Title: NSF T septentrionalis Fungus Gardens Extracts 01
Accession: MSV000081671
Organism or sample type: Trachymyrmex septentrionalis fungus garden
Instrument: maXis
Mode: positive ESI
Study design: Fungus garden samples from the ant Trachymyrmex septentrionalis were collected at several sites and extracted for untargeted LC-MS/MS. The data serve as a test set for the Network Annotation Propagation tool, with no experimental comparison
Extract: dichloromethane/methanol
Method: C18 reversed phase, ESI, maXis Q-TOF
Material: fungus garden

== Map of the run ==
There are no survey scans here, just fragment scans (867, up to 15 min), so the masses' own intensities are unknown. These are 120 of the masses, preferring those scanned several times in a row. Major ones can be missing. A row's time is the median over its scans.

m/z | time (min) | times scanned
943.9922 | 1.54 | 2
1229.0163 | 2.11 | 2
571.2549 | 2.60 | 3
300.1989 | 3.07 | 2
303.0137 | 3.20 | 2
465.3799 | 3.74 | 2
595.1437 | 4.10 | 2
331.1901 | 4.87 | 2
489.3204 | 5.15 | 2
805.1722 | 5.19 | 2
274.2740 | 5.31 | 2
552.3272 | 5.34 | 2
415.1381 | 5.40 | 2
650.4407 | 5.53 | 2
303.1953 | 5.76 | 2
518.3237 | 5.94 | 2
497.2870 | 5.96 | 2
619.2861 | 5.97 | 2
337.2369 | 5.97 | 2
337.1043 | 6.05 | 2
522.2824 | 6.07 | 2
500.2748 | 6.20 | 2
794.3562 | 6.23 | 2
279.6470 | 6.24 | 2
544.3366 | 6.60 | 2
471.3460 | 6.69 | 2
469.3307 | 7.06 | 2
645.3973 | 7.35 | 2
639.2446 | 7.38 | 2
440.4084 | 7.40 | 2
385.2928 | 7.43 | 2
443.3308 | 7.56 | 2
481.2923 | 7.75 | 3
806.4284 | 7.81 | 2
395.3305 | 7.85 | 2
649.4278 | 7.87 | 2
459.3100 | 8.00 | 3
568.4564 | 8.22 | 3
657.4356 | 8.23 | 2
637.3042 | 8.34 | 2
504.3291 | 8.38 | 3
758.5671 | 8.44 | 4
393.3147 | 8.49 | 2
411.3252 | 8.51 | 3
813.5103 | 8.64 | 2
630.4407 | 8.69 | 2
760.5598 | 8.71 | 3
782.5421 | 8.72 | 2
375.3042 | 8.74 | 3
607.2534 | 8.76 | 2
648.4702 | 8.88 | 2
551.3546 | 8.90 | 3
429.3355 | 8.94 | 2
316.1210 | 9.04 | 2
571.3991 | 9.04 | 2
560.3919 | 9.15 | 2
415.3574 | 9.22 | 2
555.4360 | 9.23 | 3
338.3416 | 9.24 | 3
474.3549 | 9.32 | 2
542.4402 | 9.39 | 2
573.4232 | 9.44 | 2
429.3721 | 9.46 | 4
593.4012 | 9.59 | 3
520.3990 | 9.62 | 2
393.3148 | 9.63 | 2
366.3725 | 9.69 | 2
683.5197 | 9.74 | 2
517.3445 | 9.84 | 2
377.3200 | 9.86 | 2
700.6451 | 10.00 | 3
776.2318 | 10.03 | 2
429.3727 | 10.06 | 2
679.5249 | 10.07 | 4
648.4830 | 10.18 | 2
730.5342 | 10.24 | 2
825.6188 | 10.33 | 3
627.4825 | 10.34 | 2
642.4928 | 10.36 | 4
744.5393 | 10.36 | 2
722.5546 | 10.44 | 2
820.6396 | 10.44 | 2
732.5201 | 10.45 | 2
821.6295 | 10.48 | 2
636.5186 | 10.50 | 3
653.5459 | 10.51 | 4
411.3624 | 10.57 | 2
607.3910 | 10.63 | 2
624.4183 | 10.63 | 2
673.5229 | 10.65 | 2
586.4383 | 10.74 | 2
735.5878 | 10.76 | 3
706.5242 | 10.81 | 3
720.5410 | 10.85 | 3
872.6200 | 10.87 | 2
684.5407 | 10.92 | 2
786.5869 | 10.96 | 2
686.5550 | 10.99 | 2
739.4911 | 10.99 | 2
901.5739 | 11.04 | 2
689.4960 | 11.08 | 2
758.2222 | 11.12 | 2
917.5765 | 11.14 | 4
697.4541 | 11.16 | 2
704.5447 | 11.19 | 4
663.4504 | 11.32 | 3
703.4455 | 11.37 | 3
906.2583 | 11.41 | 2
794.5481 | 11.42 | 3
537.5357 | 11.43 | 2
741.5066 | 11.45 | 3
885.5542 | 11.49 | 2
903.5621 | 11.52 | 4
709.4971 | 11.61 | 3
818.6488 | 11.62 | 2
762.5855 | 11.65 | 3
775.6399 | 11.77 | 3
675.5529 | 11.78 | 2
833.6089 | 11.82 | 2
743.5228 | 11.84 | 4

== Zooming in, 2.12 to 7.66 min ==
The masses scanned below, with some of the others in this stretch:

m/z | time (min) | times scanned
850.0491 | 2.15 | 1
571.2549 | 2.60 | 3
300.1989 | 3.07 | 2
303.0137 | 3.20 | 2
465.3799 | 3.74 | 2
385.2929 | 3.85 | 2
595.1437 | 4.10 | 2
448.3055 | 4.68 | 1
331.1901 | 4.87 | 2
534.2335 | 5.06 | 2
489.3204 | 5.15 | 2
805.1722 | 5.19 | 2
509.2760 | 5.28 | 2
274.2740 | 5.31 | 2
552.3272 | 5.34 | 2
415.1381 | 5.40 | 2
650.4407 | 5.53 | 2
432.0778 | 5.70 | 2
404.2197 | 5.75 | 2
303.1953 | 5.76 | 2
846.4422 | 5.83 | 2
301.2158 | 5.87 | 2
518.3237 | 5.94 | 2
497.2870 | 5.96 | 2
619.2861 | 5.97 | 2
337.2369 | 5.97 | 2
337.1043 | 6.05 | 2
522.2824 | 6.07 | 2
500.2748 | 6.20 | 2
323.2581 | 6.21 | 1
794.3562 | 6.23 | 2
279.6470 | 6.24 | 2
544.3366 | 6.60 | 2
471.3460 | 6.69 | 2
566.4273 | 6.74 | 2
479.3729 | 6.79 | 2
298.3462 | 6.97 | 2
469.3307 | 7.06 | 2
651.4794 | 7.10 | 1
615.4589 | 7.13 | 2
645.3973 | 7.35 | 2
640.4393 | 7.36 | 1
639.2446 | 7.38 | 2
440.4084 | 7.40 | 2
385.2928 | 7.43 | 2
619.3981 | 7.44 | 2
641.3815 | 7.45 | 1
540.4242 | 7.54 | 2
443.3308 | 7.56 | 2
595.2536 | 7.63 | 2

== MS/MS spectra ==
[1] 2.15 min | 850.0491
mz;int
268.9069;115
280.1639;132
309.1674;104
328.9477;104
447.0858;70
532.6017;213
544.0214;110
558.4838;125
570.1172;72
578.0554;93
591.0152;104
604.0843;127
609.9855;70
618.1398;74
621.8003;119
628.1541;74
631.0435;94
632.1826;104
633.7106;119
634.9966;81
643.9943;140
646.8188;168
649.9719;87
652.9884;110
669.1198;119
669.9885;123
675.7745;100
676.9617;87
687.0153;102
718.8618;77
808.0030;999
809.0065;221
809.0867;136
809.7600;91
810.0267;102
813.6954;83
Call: Precursor loses C3H6 to 808.0030, C6H12O6 to 669.9885.

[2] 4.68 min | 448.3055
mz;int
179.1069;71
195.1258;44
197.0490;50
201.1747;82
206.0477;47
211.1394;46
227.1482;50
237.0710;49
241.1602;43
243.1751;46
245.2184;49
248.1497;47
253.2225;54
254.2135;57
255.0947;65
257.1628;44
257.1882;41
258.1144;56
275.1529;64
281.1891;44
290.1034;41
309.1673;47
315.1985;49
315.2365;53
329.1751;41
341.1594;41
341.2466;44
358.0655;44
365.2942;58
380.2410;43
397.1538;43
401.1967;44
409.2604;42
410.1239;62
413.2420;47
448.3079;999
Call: Ion formula probably C26H42NO5+. This scan alone may not settle the call.

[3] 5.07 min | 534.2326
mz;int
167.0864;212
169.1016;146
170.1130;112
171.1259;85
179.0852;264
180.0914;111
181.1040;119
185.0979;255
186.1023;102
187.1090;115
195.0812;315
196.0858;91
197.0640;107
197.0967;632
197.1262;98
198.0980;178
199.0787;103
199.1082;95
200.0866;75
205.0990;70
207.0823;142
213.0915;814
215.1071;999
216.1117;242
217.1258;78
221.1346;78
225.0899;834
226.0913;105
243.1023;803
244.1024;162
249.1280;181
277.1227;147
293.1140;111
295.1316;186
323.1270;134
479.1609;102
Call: Ion C27H36NO10+, likely [M+NH4]+ of C27H32O10; structure open.
Fragment ions:
  167.0864: C13H11+
  169.1016: C13H13+
  179.0852: C14H11+
  195.0812: C14H11O+
  197.0967: C14H13O+
  213.0915: C14H13O2+
  215.1071: C14H15O2+
  225.0899: C15H13O2+
  243.1023: C15H15O3+
  244.1024: C7H18NO8+
  249.1280: C18H17O+
  277.1227: C19H17O2+
  295.1316: C19H19O3+
  323.1270: C20H19O4+

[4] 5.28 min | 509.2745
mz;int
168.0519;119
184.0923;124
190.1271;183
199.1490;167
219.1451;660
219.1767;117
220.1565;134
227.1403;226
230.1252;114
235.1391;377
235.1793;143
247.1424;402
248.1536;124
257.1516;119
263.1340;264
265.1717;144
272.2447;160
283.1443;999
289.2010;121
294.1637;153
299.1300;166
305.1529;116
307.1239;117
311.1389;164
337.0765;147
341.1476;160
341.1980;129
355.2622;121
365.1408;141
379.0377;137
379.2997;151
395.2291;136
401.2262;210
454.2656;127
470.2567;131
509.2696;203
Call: Ion formula probably C28H37N4O5+.
Fragment ions:
  168.0519: C7H8N2O3+•
  184.0923: C4H14N3O5+
  219.1451: C8H19N4O3+
  220.1565: C13H20N2O+•
  235.1391: C8H19N4O4+
  235.1793: C14H23N2O+
  257.1516: C15H19N3O+•
  263.1340: C9H19N4O5+
  283.1443: C17H19N2O2+
  299.1300: C21H17NO+•
  305.1529: C21H21O2+
  311.1389: C18H19N2O3+
  355.2622: C24H35O2+
  365.1408: C25H19NO2+•
  379.2997: C25H37N3+•
  395.2291: C19H31N4O5+
  509.2696: C28H37N4O5+ (precursor)

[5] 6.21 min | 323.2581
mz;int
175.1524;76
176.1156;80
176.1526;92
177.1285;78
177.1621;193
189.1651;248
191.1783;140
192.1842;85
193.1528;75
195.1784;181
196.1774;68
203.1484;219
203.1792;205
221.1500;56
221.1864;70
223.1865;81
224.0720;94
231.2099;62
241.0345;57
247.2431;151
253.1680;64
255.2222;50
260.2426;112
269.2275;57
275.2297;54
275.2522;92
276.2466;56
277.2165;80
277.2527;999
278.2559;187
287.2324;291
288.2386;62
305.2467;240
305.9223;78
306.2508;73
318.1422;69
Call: Ion formula C20H35O3+; adduct and structure open.
Fragment ions:
  191.1783: C14H23+
  203.1792: C15H23+
  231.2099: C17H27+ (C3H8O3 lost)
  277.2165: C18H29O2+ (C2H6O lost)
  277.2527: C19H33O+ (CH2O2 lost)
  305.2467: C20H33O2+ (H2O lost)

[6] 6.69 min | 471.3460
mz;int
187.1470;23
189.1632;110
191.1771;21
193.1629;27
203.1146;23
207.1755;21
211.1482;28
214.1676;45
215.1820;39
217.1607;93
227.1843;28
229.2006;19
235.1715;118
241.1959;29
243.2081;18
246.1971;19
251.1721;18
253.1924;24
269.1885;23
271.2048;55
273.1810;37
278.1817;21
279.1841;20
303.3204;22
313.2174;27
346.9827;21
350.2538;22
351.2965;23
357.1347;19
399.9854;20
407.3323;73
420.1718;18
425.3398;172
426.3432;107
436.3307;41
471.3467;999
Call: Ion C30H47O4+, likely [M+H]+ of C30H46O4; structure open.

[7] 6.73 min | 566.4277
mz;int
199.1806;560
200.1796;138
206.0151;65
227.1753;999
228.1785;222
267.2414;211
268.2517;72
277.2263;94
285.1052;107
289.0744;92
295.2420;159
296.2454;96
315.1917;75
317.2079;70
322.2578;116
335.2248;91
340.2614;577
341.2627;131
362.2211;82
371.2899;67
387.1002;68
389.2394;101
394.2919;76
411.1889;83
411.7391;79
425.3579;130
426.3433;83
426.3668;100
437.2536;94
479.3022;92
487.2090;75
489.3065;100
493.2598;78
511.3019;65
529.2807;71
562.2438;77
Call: Ion C30H56N5O5+, likely [M+H]+ of C30H55N5O5; structure open. Class: Carboxylic acids and derivatives. This scan alone may not settle the call.
Ranked candidates for C30H55N5O5 [M+H]+:
  17% CC(C)CC1NC(=O)C(CC(C)C)NC(=O)C(CC(C)C)NC(=O)C(CC(C)C)NC(=O)C(CC(C)C)NC1=O
  12% Viscumamide, CCC(C)C1NC(=O)C(CC(C)C)NC(=O)C(C(C)CC)NC(=O)C(CC(C)C)NC(=O)C(CC(C)C)NC1=O
  7% Clavatustide C, CCC(C)C1NC(=O)C(CC(C)C)NC(=O)C(CC(C)C)NC(=O)C(CC(C)C)NC(=O)C(C(C)CC)NC1=O
  6% Cyclo-(L-Ile-Leu-Leu-Leu-Leu), CCC(C)C1NC(=O)C(CC(C)C)NC(=O)C(CC(C)C)NC(=O)C(CC(C)C)NC(=O)C(CC(C)C)NC1=O
  58% other
Fragment ions:
  199.1806: C11H23N2O+
  227.1753: C12H23N2O2+
  277.2263: C17H29N2O+
  285.1052: C10H15N5O5+•
  295.2420: C22H31+
  315.1917: C15H27N2O5+
  317.2079: C15H29N2O5+
  322.2578: C16H36NO5+
  371.2899: C20H39N2O4+
  426.3433: C22H44N5O3+
  426.3668: C24H48N3O3+

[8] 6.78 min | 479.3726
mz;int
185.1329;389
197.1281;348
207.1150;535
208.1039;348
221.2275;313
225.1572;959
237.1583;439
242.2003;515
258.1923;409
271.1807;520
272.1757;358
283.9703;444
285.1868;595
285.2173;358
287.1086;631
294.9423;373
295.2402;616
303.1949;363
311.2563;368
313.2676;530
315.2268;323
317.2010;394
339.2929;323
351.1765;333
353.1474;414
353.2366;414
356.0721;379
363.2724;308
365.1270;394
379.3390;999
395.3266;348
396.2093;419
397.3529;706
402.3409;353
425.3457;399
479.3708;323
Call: Ion formula probably C29H51O5+. This scan alone may not settle the call.

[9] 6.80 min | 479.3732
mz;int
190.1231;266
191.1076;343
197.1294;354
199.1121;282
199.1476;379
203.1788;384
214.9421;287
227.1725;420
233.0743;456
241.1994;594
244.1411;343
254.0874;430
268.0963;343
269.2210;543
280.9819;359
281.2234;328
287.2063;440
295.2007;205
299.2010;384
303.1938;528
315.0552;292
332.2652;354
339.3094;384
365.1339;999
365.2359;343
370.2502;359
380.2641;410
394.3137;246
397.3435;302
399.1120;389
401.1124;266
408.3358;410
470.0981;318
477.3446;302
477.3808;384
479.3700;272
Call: Ion formula probably C29H51O5+. This scan alone may not settle the call. Much of the strong signal is not assigned to this ion.

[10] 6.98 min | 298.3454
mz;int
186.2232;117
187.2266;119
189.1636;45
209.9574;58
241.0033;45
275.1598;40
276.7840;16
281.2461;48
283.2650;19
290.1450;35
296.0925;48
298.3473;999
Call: Ion formula probably C20H44N+. This scan alone may not settle the call.

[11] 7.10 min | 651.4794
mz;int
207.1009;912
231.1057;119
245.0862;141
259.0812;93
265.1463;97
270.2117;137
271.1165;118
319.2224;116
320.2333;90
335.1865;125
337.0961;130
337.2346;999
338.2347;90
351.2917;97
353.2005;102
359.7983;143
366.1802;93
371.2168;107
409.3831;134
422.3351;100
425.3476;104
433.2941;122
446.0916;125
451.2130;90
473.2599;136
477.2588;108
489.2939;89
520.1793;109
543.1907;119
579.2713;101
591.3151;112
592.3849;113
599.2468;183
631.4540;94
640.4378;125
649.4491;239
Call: Ion formula probably C36H68NaO8+.

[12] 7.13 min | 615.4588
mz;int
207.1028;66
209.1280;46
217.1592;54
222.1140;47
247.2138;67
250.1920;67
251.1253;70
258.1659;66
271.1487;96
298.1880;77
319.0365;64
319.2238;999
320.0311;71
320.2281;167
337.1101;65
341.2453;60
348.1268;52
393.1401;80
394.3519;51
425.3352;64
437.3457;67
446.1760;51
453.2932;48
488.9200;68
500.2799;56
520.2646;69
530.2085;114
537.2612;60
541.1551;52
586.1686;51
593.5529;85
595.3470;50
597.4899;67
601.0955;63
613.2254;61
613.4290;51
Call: Ion formula probably C36H64NaO6+. This scan alone may not settle the call.
Fragment ions:
  217.1592: C15H21O+
  251.1253: C12H20NaO4+
  319.2238: C18H32NaO3+
  341.2453: C21H34NaO2+

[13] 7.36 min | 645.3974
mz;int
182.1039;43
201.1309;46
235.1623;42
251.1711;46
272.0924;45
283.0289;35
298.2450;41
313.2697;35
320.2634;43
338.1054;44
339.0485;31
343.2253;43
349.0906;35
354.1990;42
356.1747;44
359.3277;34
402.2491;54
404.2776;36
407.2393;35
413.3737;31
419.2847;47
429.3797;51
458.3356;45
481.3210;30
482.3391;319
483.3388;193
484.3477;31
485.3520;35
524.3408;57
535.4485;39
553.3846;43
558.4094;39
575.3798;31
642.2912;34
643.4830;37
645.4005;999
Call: Ion formula probably C35H58NaO9+. This scan alone may not settle the call.

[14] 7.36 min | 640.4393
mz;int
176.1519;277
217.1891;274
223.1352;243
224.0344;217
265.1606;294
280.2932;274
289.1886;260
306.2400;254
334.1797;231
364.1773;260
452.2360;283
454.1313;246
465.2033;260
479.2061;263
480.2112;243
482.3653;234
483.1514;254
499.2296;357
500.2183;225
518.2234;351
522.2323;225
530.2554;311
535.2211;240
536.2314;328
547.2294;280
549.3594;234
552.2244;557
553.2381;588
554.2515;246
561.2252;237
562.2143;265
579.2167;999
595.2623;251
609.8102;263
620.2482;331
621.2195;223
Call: Ion formula probably C35H62NO9+. Another ion of the same compound would help confirm this. Much of the strong signal is not assigned to this ion.

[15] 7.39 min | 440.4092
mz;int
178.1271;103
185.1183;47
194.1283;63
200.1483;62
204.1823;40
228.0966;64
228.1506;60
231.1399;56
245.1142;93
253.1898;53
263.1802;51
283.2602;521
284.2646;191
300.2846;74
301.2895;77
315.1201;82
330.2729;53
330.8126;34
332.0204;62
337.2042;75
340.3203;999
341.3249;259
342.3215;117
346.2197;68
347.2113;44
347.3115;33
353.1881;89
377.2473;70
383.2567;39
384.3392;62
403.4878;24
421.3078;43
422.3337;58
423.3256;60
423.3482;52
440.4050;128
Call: Ion formula probably C27H54NO3+. This scan alone may not settle the call. Much of the strong signal is not assigned to this ion.

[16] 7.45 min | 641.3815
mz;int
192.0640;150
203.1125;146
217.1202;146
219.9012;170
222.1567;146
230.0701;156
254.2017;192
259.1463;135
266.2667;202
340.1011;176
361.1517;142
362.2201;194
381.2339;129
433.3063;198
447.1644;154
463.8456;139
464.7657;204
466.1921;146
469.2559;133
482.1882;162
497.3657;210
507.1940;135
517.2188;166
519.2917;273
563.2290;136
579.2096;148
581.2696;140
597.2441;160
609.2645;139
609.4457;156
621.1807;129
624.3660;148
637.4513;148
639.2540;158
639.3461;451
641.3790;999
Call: Ion formula probably C39H54NaO6+. Another ion of the same compound would help confirm this. Much of the strong signal is not assigned to this ion.

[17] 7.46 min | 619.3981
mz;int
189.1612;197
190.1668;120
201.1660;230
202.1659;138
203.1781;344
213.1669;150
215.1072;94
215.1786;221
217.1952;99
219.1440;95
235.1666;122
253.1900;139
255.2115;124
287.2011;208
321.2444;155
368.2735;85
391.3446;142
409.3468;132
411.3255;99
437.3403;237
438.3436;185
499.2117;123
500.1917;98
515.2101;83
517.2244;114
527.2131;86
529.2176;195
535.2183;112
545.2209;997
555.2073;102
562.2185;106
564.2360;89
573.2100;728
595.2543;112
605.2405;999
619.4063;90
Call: Ion C39H55O6+, likely [M+H]+ of C39H54O6; structure open. Much of the strong signal is not assigned to this ion.

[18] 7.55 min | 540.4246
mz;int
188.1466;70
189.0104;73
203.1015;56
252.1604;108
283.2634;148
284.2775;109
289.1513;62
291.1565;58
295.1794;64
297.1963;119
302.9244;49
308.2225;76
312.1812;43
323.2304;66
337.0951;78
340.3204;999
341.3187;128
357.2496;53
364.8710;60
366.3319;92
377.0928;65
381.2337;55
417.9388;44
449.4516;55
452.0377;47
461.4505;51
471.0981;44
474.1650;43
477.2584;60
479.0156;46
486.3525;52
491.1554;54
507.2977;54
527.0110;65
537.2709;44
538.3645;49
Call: Ion formula probably C31H58NO6+.
Fragment ions:
  283.2634: C18H35O2+
  308.2225: C18H30NO3+
  312.1812: C16H26NO5+
  340.3204: C21H42NO2+

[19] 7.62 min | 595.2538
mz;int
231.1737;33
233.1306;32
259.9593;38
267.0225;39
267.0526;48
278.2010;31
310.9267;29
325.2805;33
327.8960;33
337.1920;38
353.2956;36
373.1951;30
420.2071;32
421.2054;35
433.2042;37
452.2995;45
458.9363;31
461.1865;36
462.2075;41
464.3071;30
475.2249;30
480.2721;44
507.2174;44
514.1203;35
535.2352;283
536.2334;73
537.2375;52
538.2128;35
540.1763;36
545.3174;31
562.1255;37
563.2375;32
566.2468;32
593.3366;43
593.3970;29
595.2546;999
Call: Ion formula probably C34H35N4O6+. This scan alone may not settle the call.

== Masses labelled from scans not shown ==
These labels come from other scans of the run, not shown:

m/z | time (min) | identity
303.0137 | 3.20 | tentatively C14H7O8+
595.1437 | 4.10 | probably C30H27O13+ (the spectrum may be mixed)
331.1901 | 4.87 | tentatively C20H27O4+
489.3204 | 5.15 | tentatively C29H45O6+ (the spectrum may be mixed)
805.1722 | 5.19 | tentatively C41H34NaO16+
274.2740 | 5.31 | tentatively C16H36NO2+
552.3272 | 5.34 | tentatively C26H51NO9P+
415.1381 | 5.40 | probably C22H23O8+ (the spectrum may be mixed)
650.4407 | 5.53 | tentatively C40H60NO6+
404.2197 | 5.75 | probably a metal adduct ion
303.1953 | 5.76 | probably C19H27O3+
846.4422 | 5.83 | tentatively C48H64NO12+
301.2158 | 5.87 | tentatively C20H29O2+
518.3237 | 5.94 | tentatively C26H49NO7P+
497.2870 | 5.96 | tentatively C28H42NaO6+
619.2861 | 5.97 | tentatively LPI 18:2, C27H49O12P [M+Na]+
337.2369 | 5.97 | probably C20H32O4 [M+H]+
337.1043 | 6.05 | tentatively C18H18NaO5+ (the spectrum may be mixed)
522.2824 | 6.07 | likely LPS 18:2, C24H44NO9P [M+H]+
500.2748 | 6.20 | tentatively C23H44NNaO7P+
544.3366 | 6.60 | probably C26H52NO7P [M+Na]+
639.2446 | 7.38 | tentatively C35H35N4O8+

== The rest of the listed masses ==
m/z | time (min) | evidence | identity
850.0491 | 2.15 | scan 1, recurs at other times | unknown (perhaps background, or a peak's tail)
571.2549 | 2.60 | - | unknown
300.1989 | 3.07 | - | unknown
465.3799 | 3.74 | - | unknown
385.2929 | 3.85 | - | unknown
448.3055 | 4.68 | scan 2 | tentatively C26H42NO5+
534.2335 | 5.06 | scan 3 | probably C27H32O10 [M+NH4]+
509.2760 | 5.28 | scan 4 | tentatively C28H37N4O5+
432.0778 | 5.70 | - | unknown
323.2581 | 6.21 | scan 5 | C20H35O3+
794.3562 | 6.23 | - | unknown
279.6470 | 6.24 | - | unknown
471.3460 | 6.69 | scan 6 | probably C30H46O4 [M+H]+
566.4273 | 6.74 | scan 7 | probably C30H55N5O5 [M+H]+
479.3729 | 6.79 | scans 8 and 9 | tentatively C29H51O5+
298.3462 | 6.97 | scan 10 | tentatively C20H44N+
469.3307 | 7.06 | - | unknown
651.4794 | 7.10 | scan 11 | tentatively C36H68NaO8+
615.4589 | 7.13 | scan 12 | tentatively C36H64NaO6+
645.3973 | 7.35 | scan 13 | tentatively C35H58NaO9+
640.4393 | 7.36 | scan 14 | tentatively C35H62NO9+ (the spectrum may be mixed)
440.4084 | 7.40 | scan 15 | tentatively C27H54NO3+ (the spectrum may be mixed)
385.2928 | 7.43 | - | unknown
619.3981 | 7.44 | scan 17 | probably C39H54O6 [M+H]+ (the spectrum may be mixed)
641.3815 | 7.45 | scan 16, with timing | probably [M+Na]+ of the molecule that gives 619.3981 (C39H54O6)
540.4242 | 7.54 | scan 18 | tentatively C31H58NO6+
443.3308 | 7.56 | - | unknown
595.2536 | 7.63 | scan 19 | tentatively C34H35N4O6+

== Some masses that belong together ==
- At 7.44 min, 2 masses probably come from one molecule, C39H54O6: 619.3981 [M+H]+ and 641.3815 [M+Na]+.